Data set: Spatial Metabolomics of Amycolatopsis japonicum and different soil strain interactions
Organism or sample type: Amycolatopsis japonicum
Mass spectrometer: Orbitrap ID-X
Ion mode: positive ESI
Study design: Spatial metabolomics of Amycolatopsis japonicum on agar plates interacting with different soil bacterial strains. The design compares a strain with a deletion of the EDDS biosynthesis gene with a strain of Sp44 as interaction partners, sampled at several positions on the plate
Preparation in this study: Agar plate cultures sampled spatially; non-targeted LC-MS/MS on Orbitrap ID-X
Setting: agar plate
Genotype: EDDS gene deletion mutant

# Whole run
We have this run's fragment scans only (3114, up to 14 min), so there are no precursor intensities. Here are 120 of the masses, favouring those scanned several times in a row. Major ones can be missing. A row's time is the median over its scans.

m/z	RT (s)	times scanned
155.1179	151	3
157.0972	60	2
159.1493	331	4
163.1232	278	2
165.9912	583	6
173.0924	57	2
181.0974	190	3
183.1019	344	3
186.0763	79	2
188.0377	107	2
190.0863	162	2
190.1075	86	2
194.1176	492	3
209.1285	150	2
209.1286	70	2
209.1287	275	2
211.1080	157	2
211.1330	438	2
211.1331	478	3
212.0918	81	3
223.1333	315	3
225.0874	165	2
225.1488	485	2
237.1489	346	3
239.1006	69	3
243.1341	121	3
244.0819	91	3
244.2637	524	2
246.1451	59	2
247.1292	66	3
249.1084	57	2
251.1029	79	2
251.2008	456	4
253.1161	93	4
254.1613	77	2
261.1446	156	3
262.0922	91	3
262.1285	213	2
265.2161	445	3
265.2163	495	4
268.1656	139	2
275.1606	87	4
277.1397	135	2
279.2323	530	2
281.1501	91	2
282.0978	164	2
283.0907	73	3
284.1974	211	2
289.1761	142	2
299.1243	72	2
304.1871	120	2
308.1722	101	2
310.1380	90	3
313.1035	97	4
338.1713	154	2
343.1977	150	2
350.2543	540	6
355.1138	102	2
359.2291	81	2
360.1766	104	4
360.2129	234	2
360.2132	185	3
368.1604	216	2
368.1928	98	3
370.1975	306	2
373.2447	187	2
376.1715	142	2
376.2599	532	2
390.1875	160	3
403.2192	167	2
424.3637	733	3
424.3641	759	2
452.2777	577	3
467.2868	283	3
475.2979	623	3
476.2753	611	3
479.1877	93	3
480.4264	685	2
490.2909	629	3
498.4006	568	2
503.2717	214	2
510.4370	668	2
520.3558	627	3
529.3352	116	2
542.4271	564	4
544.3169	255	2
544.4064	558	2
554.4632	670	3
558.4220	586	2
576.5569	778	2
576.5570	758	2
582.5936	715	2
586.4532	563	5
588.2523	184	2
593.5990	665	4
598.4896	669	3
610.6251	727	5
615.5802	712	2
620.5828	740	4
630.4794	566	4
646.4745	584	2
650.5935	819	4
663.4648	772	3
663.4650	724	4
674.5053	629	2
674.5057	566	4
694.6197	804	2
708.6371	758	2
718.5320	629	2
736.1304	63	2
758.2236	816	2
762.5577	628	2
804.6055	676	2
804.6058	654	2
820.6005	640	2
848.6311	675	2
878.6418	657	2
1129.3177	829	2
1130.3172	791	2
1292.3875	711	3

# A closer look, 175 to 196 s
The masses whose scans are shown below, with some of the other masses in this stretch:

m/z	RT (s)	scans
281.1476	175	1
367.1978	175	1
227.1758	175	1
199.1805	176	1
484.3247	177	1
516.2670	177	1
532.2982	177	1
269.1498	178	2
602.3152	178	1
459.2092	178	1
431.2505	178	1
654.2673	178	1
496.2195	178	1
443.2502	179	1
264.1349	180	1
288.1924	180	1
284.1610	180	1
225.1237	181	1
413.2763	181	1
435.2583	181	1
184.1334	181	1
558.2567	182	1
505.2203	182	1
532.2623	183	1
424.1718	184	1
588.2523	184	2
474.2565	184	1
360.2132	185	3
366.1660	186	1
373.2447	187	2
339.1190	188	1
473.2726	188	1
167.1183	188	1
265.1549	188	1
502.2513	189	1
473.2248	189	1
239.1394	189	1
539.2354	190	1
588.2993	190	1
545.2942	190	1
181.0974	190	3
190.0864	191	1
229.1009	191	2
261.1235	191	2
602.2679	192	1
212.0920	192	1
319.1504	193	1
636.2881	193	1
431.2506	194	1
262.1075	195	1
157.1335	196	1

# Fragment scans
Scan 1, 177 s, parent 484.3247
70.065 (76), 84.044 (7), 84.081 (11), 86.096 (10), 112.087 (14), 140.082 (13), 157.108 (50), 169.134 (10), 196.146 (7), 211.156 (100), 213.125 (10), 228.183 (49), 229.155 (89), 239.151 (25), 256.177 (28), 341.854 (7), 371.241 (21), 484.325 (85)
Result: Likely formula C22H41N7O5 ([M+H]+, ion C22H42N7O5+). Estimated probability 0.96.
Possible structures for C22H41N7O5 [M+H]+ (probability): CCC(C)C(NC(=O)C1CCCN1C(=O)C(NC(=O)C(N)CCCNC(=N)N)C(C)C)C(=O)O (in silico) (8%); CC(C)CC(NC(=O)C1CCCN1C(=O)C(NC(=O)C(N)CCCNC(=N)N)C(C)C)C(=O)O (in silico) (7%); none of these (85%)
Annotated peaks: 70.065: C4H8N+; 84.044: C4H6NO+; 84.081: C5H10N+; 86.096: C5H12N+; 112.087: C5H10N3+; 140.082: C6H10N3O+; 157.108: C6H13N4O+; 169.134: C9H17N2O+; 211.156: C10H19N4O+; 228.183: C10H22N5O+; 229.155: C11H21N2O3+; 256.177: C11H22N5O2+; 371.241: C16H31N6O4+; 484.325: precursor

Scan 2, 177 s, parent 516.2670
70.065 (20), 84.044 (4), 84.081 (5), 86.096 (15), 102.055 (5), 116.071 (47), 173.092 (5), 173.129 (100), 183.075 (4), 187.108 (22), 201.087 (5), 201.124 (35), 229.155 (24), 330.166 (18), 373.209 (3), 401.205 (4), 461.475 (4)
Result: Likely formula C22H37N5O9 ([M+H]+, ion C22H38N5O9+). Estimated probability 0.99.
Annotated peaks: 70.065: C4H8N+; 84.044: C4H6NO+; 84.081: C5H10N+; 86.096: C5H12N+; 102.055: C4H8NO2+; 116.071: C5H10NO2+; 173.092: C7H13N2O3+; 173.129: C8H17N2O2+; 187.108: C8H15N2O3+; 201.087: C8H13N2O4+; 201.124: C9H17N2O3+; 229.155: C11H21N2O3+; 330.166: C14H24N3O6+

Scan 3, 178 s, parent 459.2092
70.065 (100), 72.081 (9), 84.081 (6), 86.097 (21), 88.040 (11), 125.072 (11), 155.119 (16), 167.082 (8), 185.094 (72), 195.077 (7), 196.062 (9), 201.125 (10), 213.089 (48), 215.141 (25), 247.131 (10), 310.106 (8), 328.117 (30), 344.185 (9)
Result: Likely formula C19H30N4O9 ([M+H]+, ion C19H31N4O9+). Estimated probability 0.99.
Annotated peaks: 70.065: C4H8N+; 72.081: C4H10N+; 84.081: C5H10N+; 86.097: C5H12N+; 88.040: C3H6NO2+; 125.072: C6H9N2O+; 167.082: C8H11N2O2+; 195.077: C9H11N2O3+; 213.089: C12H11N3O+•; 215.141: C13H17N3+•; 328.117: C18H18NO5+

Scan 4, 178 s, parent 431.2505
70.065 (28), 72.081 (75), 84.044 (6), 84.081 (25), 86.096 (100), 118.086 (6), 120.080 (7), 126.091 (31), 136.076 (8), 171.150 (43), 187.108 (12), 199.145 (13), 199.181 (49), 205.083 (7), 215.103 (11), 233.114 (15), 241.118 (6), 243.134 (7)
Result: Likely formula C19H34N4O7 ([M+H]+, ion C19H35N4O7+). Estimated probability 0.95.
Annotated peaks: 70.065: C4H8N+; 72.081: C4H10N+; 84.044: C4H6NO+; 84.081: C5H10N+; 86.096: C5H12N+; 118.086: C5H12NO2+; 120.080: C8H10N+; 126.091: C7H12NO+; 136.076: C8H10NO+; 171.150: C9H19N2O+; 187.108: C8H15N2O3+; 199.145: C10H19N2O2+; 199.181: C11H23N2O+; 215.103: C9H15N2O4+; 233.114: C9H17N2O5+; 241.118: C11H17N2O4+; 243.134: C11H19N2O4+

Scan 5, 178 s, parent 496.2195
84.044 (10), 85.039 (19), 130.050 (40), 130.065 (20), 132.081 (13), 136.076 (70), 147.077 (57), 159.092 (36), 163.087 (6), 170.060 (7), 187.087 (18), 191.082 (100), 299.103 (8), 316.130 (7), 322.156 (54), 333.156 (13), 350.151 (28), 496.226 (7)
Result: Likely NC(=O)CCC(NC(=O)C(Cc1c[nH]c2ccccc12)NC(=O)C(N)Cc1ccc(O)cc1)C(=O)O or a close isomer (C25H29N5O6, [M+H]+). Estimated probability 0.81. Likely class: Polypeptides.
Annotated peaks: 84.044: C4H6NO+; 85.039: C3H5N2O+; 130.050: C5H8NO3+; 130.065: C9H8N+; 132.081: C9H10N+; 136.076: C8H10NO+; 147.077: C5H11N2O3+; 159.092: C10H11N2+; 163.087: C9H11N2O+; 170.060: C11H8NO+; 187.087: C11H11N2O+; 191.082: C10H11N2O2+; 299.103: C16H15N2O4+; 316.130: C16H18N3O4+; 322.156: C21H22O3+•; 333.156: C16H21N4O4+; 350.151: C20H20N3O3+

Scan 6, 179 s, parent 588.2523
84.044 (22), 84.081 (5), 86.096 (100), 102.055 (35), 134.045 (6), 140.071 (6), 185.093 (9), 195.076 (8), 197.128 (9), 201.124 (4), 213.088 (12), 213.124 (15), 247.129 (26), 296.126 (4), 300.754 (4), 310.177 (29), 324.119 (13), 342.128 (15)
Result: Likely formula C24H37N5O12 ([M+H]+, ion C24H38N5O12+). Estimated probability 0.94. Likely class: Polypeptides.
Annotated peaks: 84.044: C4H6NO+; 84.081: C5H10N+; 86.096: C5H12N+; 102.055: C4H8NO2+; 134.045: C4H8NO4+; 140.071: C7H10NO2+; 185.093: C8H13N2O3+; 195.076: C9H11N2O3+; 197.128: C10H17N2O2+; 201.124: C9H17N2O3+; 213.088: C9H13N2O4+; 213.124: C10H17N2O3+; 247.129: C10H19N2O5+; 310.177: C17H26O5+•; 324.119: C14H18N3O6+

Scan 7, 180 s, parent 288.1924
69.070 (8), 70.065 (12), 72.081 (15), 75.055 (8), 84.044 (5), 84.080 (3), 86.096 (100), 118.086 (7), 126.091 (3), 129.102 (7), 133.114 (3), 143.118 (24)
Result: [M+H]+ of C13H25N3O4; a weak lead is Ile-Gly-Val, CCC(C)C(N)C(=O)NCC(=O)NC(C(=O)O)C(C)C or something close to it. Estimated probability 0.54. Likely class: Polypeptides.
Annotated peaks: 69.070: C5H9+; 70.065: C4H8N+; 72.081: C4H10N+; 75.055: C2H7N2O+; 84.044: C4H6NO+; 86.096: C5H12N+; 118.086: C5H12NO2+; 129.102: C6H13N2O+; 143.118: C7H15N2O+

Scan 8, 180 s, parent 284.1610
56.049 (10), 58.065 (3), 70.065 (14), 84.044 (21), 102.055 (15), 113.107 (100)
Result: Best ion formula, uncertain: C13H22N3O4+. This ion alone may not settle the call. Estimated probability 0.72.
Annotated peaks: 56.049: C3H6N+; 70.065: C4H8N+; 84.044: C4H6NO+; 102.055: C4H8NO2+; 113.107: C6H13N2+

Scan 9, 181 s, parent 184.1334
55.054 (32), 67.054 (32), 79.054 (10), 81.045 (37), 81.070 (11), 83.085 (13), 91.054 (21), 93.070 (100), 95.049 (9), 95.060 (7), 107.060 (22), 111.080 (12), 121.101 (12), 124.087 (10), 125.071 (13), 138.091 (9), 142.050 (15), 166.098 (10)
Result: Composition C10H18NO2+; not identified further. Estimated probability 1.00.
Annotated peaks: 55.054: C4H7+; 67.054: C5H7+; 79.054: C6H7+; 81.070: C6H9+; 83.085: C6H11+; 91.054: C7H7+; 93.070: C7H9+ loss of C3H9NO2; 95.049: C6H7O+ loss of C4H11NO; 111.080: C7H11O+ loss of C3H7NO; 121.101: C9H13+ loss of CH5NO2; 138.091: C8H12NO+ loss of C2H6O; 166.098: C10H14O2+•

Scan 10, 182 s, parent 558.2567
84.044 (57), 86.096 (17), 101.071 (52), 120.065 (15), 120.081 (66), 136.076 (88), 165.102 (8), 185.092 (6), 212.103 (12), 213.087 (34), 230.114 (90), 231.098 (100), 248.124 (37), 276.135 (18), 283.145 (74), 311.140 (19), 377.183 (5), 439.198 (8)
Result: Likely formula C27H35N5O8 ([M+H]+, ion C27H36N5O8+). Estimated probability 0.99. Likely class: Polypeptides.
Possible structures for C27H35N5O8 [M+H]+ (probability): CC(O)C(NC(=O)C(CCC(N)=O)NC(=O)C(Cc1ccccc1)NC(=O)C(N)Cc1ccc(O)cc1)C(=O)O (in silico) (5%); CC(O)C(NC(=O)C(CCC(N)=O)NC(=O)C(Cc1ccc(O)cc1)NC(=O)C(N)Cc1ccccc1)C(=O)O (in silico) (5%); none of these (90%)
Annotated peaks: 84.044: C4H6NO+; 86.096: C5H12N+; 101.071: C4H9N2O+; 120.065: C4H10NO3+; 120.081: C8H10N+; 136.076: C8H10NO+; 165.102: C9H13N2O+; 185.092: C8H13N2O3+; 212.103: C9H14N3O3+; 213.087: C9H13N2O4+; 230.114: C9H16N3O4+; 231.098: C9H15N2O5+; 248.124: C9H18N3O5+; 276.135: C14H18N3O3+; 283.145: C17H19N2O2+; 311.140: C18H19N2O3+; 377.183: C18H25N4O5+; 439.198: C23H27N4O5+

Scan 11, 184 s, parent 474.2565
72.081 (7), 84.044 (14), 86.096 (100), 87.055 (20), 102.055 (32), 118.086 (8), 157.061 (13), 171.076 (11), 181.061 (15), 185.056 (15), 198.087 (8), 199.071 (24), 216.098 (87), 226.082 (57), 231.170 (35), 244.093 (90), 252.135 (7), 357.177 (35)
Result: Likely formula C20H35N5O8 ([M+H]+, ion C20H36N5O8+). Estimated probability 0.99. Likely class: Polypeptides.
Possible structures for C20H35N5O8 [M+H]+ (probability): CC(C)CC(NC(=O)C(CCC(=O)O)NC(=O)C(N)CC(N)=O)C(=O)NC(C(=O)O)C(C)C (in silico) (10%); CCC(C)C(NC(=O)C(CCC(=O)O)NC(=O)C(N)CC(N)=O)C(=O)NC(C(=O)O)C(C)C (in silico) (3%); none of these (87%)
Annotated peaks: 72.081: C4H10N+; 84.044: C4H6NO+; 86.096: C5H12N+; 87.055: C3H7N2O+; 102.055: C4H8NO2+; 118.086: C5H12NO2+; 157.061: C6H9N2O3+; 171.076: C7H11N2O3+; 181.061: C8H9N2O3+; 185.056: C7H9N2O4+; 198.087: C8H12N3O3+; 199.071: C8H11N2O4+; 216.098: C8H14N3O4+; 226.082: C9H12N3O4+; 231.170: C11H23N2O3+; 244.093: C9H14N3O5+; 252.135: C12H18N3O3+; 357.177: C15H25N4O6+

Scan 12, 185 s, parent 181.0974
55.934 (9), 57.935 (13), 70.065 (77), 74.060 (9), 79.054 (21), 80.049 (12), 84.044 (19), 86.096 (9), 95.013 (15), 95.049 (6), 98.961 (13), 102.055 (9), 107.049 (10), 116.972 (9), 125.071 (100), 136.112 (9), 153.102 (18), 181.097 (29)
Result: Composition C9H13N2O2+; not identified further. May be an in-source fragment. Estimated probability 0.97.
Annotated peaks: 70.065: C4H8N+; 74.060: C3H8NO+; 79.054: C6H7+; 80.049: C5H6N+; 84.044: C4H6NO+ loss of C5H7NO; 95.013: C5H3O2+ loss of C4H10N2; 95.049: C6H7O+ loss of C3H6N2O; 102.055: C4H8NO2+ loss of C5H5N; 107.049: C7H7O+ loss of C2H6N2O; 125.071: C6H9N2O+ loss of C3H4O; 153.102: C8H13N2O+ loss of CO; 181.097: precursor

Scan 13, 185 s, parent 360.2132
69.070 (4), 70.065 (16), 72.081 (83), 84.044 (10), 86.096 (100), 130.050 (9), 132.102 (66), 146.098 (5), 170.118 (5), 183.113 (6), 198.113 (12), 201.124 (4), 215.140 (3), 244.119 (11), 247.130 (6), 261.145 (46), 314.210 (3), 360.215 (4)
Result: Likely formula C16H29N3O6 ([M+H]+, ion C16H30N3O6+). Estimated probability 0.99. Likely class: Carboxylic acids and derivatives.
Annotated peaks: 70.065: C4H8N+; 72.081: C4H10N+; 84.044: C4H6NO+; 86.096: C5H12N+; 130.050: C5H8NO3+; 132.102: C6H14NO2+; 170.118: C9H16NO2+; 183.113: C9H15N2O2+; 198.113: C10H16NO3+; 244.119: C11H18NO5+; 261.145: C11H21N2O5+ loss of C5H9NO; 360.215: precursor

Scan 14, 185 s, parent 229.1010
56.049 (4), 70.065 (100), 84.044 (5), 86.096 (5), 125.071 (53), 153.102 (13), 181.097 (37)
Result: Composition C10H17N2O2S+; not identified further. Estimated probability 1.00. Likely class: Carboxylic acids and derivatives.
Annotated peaks: 70.065: C4H8N+; 84.044: C4H6NO+; 86.096: C5H12N+; 125.071: C6H9N2O+; 153.102: C8H13N2O+ loss of C2H4OS; 181.097: C9H13N2O2+ loss of CH4S

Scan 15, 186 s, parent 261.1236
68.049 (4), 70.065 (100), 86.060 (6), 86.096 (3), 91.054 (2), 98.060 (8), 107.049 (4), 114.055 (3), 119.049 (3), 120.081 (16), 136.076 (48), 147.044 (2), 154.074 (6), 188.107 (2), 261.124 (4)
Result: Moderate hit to cyclo(tyrosyl-prolyl), O=C1C(Cc2ccc(O)cc2)N=C(O)C2CCCN12; C14H16N2O3 as [M+H]+. The formula is firmer than the structure. Class: Organic acids and derivatives / Carboxylic acids and derivatives.
Annotated peaks: 70.065: C4H8N+; 98.060: C5H8NO+; 107.049: C7H7O+; 119.049: C8H7O+; 136.076: C8H10NO+; 147.044: C9H7O2+; 188.107: C12H14NO+ loss of C2H3NO2; 261.124: precursor

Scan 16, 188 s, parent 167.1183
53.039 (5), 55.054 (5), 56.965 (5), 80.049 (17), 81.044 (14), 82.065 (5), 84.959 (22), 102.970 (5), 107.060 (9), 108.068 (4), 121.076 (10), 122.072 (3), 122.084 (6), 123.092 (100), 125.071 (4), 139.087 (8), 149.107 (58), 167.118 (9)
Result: Likely formula C9H14N2O ([M+H]+, ion C9H15N2O+). Estimated probability 0.80.
Annotated peaks: 53.039: C4H5+; 55.054: C4H7+; 80.049: C5H6N+ loss of C4H9NO; 81.044: C4H5N2+ loss of C5H10O; 82.065: C5H8N+ loss of C4H7NO; 107.060: C6H7N2+ loss of C3H8O; 121.076: C7H9N2+ loss of C2H6O; 123.092: C7H11N2+ loss of C2H4O; 139.087: C7H11N2O+ loss of C2H4; 149.107: C9H13N2+ loss of H2O; 167.118: precursor

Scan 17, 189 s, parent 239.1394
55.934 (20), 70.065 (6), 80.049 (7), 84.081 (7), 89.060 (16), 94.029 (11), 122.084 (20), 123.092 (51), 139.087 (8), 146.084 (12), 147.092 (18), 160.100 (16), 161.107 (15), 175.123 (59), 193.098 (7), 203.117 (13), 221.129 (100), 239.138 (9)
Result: Likely formula C12H18N2O3 ([M+H]+, ion C12H19N2O3+). Estimated probability 0.95.
Annotated peaks: 70.065: C4H8N+; 80.049: C5H6N+; 84.081: C5H10N+; 94.029: C5H4NO+; 122.084: C7H10N2+•; 123.092: C7H11N2+; 139.087: C7H11N2O+; 146.084: C9H10N2+•; 147.092: C9H11N2+ loss of C3H8O3; 160.100: C10H12N2+•; 161.107: C10H13N2+ loss of C2H6O3; 175.123: C11H15N2+ loss of CH2O2 + H2O; 203.117: C12H15N2O+ loss of 2 H2O; 221.129: C12H17N2O2+ loss of H2O; 239.138: precursor

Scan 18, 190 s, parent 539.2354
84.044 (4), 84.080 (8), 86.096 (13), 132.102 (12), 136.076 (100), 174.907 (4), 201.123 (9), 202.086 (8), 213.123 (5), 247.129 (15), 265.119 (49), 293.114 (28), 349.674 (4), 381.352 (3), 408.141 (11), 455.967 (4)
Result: Likely formula C24H34N4O10 ([M+H]+, ion C24H35N4O10+). Estimated probability 0.99. Likely class: Polypeptides.
Possible structures for C24H34N4O10 [M+H]+ (probability): CCC(C)C(NC(=O)C(CC(=O)O)NC(=O)C(CCC(=O)O)NC(=O)C(N)Cc1ccc(O)cc1)C(=O)O (in silico) (7%); CC(C)CC(NC(=O)C(CC(=O)O)NC(=O)C(CCC(=O)O)NC(=O)C(N)Cc1ccc(O)cc1)C(=O)O (in silico) (3%); none of these (90%)
Annotated peaks: 84.080: C5H10N+; 86.096: C5H12N+; 132.102: C6H14NO2+; 136.076: C8H10NO+; 201.123: C9H17N2O3+; 202.086: C12H12NO2+; 213.123: C10H17N2O3+; 247.129: C10H19N2O5+; 265.119: C13H17N2O4+; 293.114: C14H17N2O5+; 408.141: C18H22N3O8+

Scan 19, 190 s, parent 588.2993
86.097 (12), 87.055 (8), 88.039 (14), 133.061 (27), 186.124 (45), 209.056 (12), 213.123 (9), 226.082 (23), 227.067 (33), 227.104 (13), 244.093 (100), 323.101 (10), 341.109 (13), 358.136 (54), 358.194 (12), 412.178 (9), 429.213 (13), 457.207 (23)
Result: Best ion formula, uncertain: C24H42N7O10+. This spectrum alone may not be enough to confirm it. Estimated probability 0.59.
Annotated peaks: 86.097: C5H12N+; 87.055: C3H7N2O+; 88.039: C3H6NO2+; 133.061: C4H9N2O3+; 186.124: C8H16N3O2+; 209.056: C9H9N2O4+; 213.123: C10H17N2O3+; 227.104: C11H11N6+; 341.109: C13H17N4O7+; 358.136: C13H20N5O7+; 412.178: C12H26N7O9+

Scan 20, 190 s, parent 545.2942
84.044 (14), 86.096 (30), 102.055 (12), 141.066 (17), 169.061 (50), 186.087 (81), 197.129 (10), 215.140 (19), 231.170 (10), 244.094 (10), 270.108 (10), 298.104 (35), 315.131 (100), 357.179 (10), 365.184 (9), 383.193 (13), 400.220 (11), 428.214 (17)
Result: Best ion formula, uncertain: C23H41N6O9+. Estimated probability 0.61.
Annotated peaks: 84.044: C4H6NO+; 86.096: C5H12N+; 102.055: C4H8NO2+; 141.066: C6H9N2O2+; 169.061: C7H9N2O3+; 186.087: C7H12N3O3+; 197.129: C10H17N2O2+; 215.140: C10H19N2O3+; 231.170: C11H23N2O3+; 270.108: C11H16N3O5+; 298.104: C14H18O7+•; 315.131: C14H21NO7+•; 383.193: C17H27N4O6+; 428.214: C18H30N5O7+

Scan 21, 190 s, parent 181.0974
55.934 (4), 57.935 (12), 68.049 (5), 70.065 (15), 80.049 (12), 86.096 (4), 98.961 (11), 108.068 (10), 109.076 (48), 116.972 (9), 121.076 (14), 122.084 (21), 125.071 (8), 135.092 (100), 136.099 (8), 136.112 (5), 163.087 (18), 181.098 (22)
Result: Composition C9H13N2O2+; not identified further. Estimated probability 1.00. Likely class: Diazines.
Annotated peaks: 68.049: C4H6N+; 70.065: C4H8N+; 80.049: C5H6N+; 108.068: C6H8N2+•; 109.076: C6H9N2+ loss of C3H4O2; 121.076: C7H9N2+ loss of C2H4O2; 122.084: C7H10N2+•; 125.071: C6H9N2O+ loss of C3H4O; 135.092: C8H11N2+ loss of CH2O2; 163.087: C9H11N2O+ loss of H2O; 181.098: precursor

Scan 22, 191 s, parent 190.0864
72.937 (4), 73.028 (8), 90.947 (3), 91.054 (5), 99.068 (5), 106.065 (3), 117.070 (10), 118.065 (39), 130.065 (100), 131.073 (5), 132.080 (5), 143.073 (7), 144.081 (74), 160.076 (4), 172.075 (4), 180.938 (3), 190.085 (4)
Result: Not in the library, but it fragments like Indolelactic acid (O=C(O)C(O)Cc1c[nH]c2ccccc12) offset by -15.9949 = -O. That gives C11H11NO2 ([M+H]+). The formula is firmer than the structure.
Annotated peaks: 91.054: C7H7+ loss of C4H5NO2; 117.070: C9H9+ loss of C2H3NO2; 118.065: C8H8N+ loss of C3H4O2; 130.065: C9H8N+ loss of C2H4O2; 132.080: C9H10N+ loss of C2H2O2; 144.081: C10H10N+ loss of CH2O2; 160.076: C10H10NO+ loss of CH2O; 172.075: C11H10NO+ loss of H2O; 190.085: precursor

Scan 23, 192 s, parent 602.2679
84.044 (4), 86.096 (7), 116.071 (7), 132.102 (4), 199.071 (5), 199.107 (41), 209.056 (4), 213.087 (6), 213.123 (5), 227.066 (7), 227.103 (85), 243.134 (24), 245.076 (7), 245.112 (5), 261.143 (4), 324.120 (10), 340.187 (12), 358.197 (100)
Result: Likely formula C25H39N5O12 ([M+H]+, ion C25H40N5O12+). Estimated probability 0.99.
Annotated peaks: 84.044: C4H6NO+; 86.096: C5H12N+; 116.071: C5H10NO2+; 132.102: C6H14NO2+; 199.071: C8H11N2O4+; 199.107: C9H15N2O3+; 209.056: C9H9N2O4+; 213.087: C9H13N2O4+; 213.123: C10H17N2O3+; 227.066: C9H11N2O5+; 227.103: C10H15N2O4+; 243.134: C11H19N2O4+; 245.076: C9H13N2O6+; 324.120: C14H18N3O6+; 340.187: C16H26N3O5+; 358.197: C16H28N3O6+

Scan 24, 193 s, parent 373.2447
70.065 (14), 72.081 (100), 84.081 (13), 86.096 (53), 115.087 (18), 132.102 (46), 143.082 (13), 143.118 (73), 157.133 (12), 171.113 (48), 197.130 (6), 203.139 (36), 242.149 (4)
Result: Likely formula C17H32N4O5 ([M+H]+, ion C17H33N4O5+). Estimated probability 0.94.
Possible structures for C17H32N4O5 [M+H]+ (probability): CCC(C)C(NC(=O)C(C)NC(=O)C(N)C(C)C)C(=O)NC(C)C(=O)O (9%); CCC(C)C(NC(=O)C(NC(=O)C(C)N)C(C)C)C(=O)NC(C)C(=O)O (6%); CCC(C)C(NC(=O)CN)C(=O)NC(CC(C)C)C(=O)NC(C)C(=O)O (5%); none of these (80%)
Annotated peaks: 70.065: C4H8N+; 72.081: C4H10N+; 84.081: C5H10N+; 86.096: C5H12N+; 115.087: C5H11N2O+; 132.102: C6H14NO2+; 143.082: C6H11N2O2+; 143.118: C7H15N2O+; 157.133: C8H17N2O+; 171.113: C8H15N2O2+; 203.139: C9H19N2O3+; 242.149: C11H20N3O3+

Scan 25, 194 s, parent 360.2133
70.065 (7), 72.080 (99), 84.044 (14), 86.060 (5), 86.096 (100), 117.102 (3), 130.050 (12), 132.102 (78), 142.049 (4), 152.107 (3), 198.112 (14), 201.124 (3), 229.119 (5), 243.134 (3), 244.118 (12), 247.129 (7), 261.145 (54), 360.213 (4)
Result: Likely formula C16H29N3O6 ([M+H]+, ion C16H30N3O6+). Estimated probability 0.99. Likely class: Carboxylic acids and derivatives.
Annotated peaks: 70.065: C4H8N+; 72.080: C4H10N+; 84.044: C4H6NO+; 86.060: C4H8NO+; 86.096: C5H12N+; 130.050: C5H8NO3+; 132.102: C6H14NO2+; 198.112: C10H16NO3+; 229.119: C10H17N2O4+; 244.118: C11H18NO5+; 247.129: C10H19N2O5+; 261.145: C11H21N2O5+ loss of C5H9NO; 360.213: precursor

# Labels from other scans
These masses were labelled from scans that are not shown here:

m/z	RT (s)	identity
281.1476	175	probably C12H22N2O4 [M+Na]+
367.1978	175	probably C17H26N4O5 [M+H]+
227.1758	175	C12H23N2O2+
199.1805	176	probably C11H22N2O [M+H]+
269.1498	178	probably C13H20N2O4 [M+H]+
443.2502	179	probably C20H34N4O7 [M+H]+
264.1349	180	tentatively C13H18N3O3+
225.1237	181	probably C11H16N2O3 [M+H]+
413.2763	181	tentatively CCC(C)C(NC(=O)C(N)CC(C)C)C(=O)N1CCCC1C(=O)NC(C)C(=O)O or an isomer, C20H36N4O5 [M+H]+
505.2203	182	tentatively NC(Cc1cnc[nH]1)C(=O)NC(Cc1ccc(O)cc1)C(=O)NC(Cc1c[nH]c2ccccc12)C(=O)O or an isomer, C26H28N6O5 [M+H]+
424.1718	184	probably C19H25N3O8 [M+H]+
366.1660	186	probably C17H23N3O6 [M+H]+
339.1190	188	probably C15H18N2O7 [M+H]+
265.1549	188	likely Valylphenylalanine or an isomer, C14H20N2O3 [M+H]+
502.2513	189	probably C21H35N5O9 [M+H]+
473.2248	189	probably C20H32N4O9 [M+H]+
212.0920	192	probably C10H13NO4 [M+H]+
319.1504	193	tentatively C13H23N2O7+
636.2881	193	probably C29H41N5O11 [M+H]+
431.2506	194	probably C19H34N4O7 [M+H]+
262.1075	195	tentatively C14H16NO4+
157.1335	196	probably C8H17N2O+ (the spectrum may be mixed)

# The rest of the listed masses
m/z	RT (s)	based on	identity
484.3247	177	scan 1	probably C22H41N7O5 [M+H]+
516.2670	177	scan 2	probably C22H37N5O9 [M+H]+
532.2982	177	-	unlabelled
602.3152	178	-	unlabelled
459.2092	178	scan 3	probably C19H30N4O9 [M+H]+
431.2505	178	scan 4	probably C19H34N4O7 [M+H]+
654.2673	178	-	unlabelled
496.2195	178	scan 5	likely NC(=O)CCC(NC(=O)C(Cc1c[nH]c2ccccc12)NC(=O)C(N)Cc1ccc(O)cc1)C(=O)O or an isomer, C25H29N5O6 [M+H]+
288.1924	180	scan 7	tentatively Ile-Gly-Val or an isomer, C13H25N3O4 [M+H]+
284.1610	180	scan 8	tentatively C13H22N3O4+
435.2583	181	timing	probably [M+Na]+ of the molecule that gives 413.2763 (C20H36N4O5)
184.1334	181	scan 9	C10H18NO2+
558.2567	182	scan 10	probably C27H35N5O8 [M+H]+
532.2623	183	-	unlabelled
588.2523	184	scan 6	probably C24H37N5O12 [M+H]+
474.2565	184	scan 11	probably C20H35N5O8 [M+H]+
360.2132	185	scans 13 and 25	probably C16H29N3O6 [M+H]+
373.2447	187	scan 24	probably C17H32N4O5 [M+H]+
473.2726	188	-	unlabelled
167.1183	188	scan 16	probably C9H14N2O [M+H]+
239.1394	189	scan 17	probably C12H18N2O3 [M+H]+
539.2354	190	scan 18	probably C24H34N4O10 [M+H]+
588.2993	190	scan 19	tentatively C24H42N7O10+
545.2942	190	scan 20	tentatively C23H41N6O9+
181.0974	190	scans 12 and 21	C9H13N2O2+
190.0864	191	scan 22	probably C11H11NO2 [M+H]+
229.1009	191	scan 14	C10H17N2O2S+
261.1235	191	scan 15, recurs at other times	tentatively cyclo(tyrosyl-prolyl) or an isomer, C14H16N2O3 [M+H]+ (perhaps background, or a peak's tail)
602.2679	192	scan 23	probably C25H39N5O12 [M+H]+

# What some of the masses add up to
- At 181 s, 2 masses probably come from one molecule, tentatively CCC(C)C(NC(=O)C(N)CC(C)C)C(=O)N1CCCC1C(=O)NC(C)C(=O)O or an isomer (C20H36N4O5): 413.2763 [M+H]+ and 435.2583 [M+Na]+.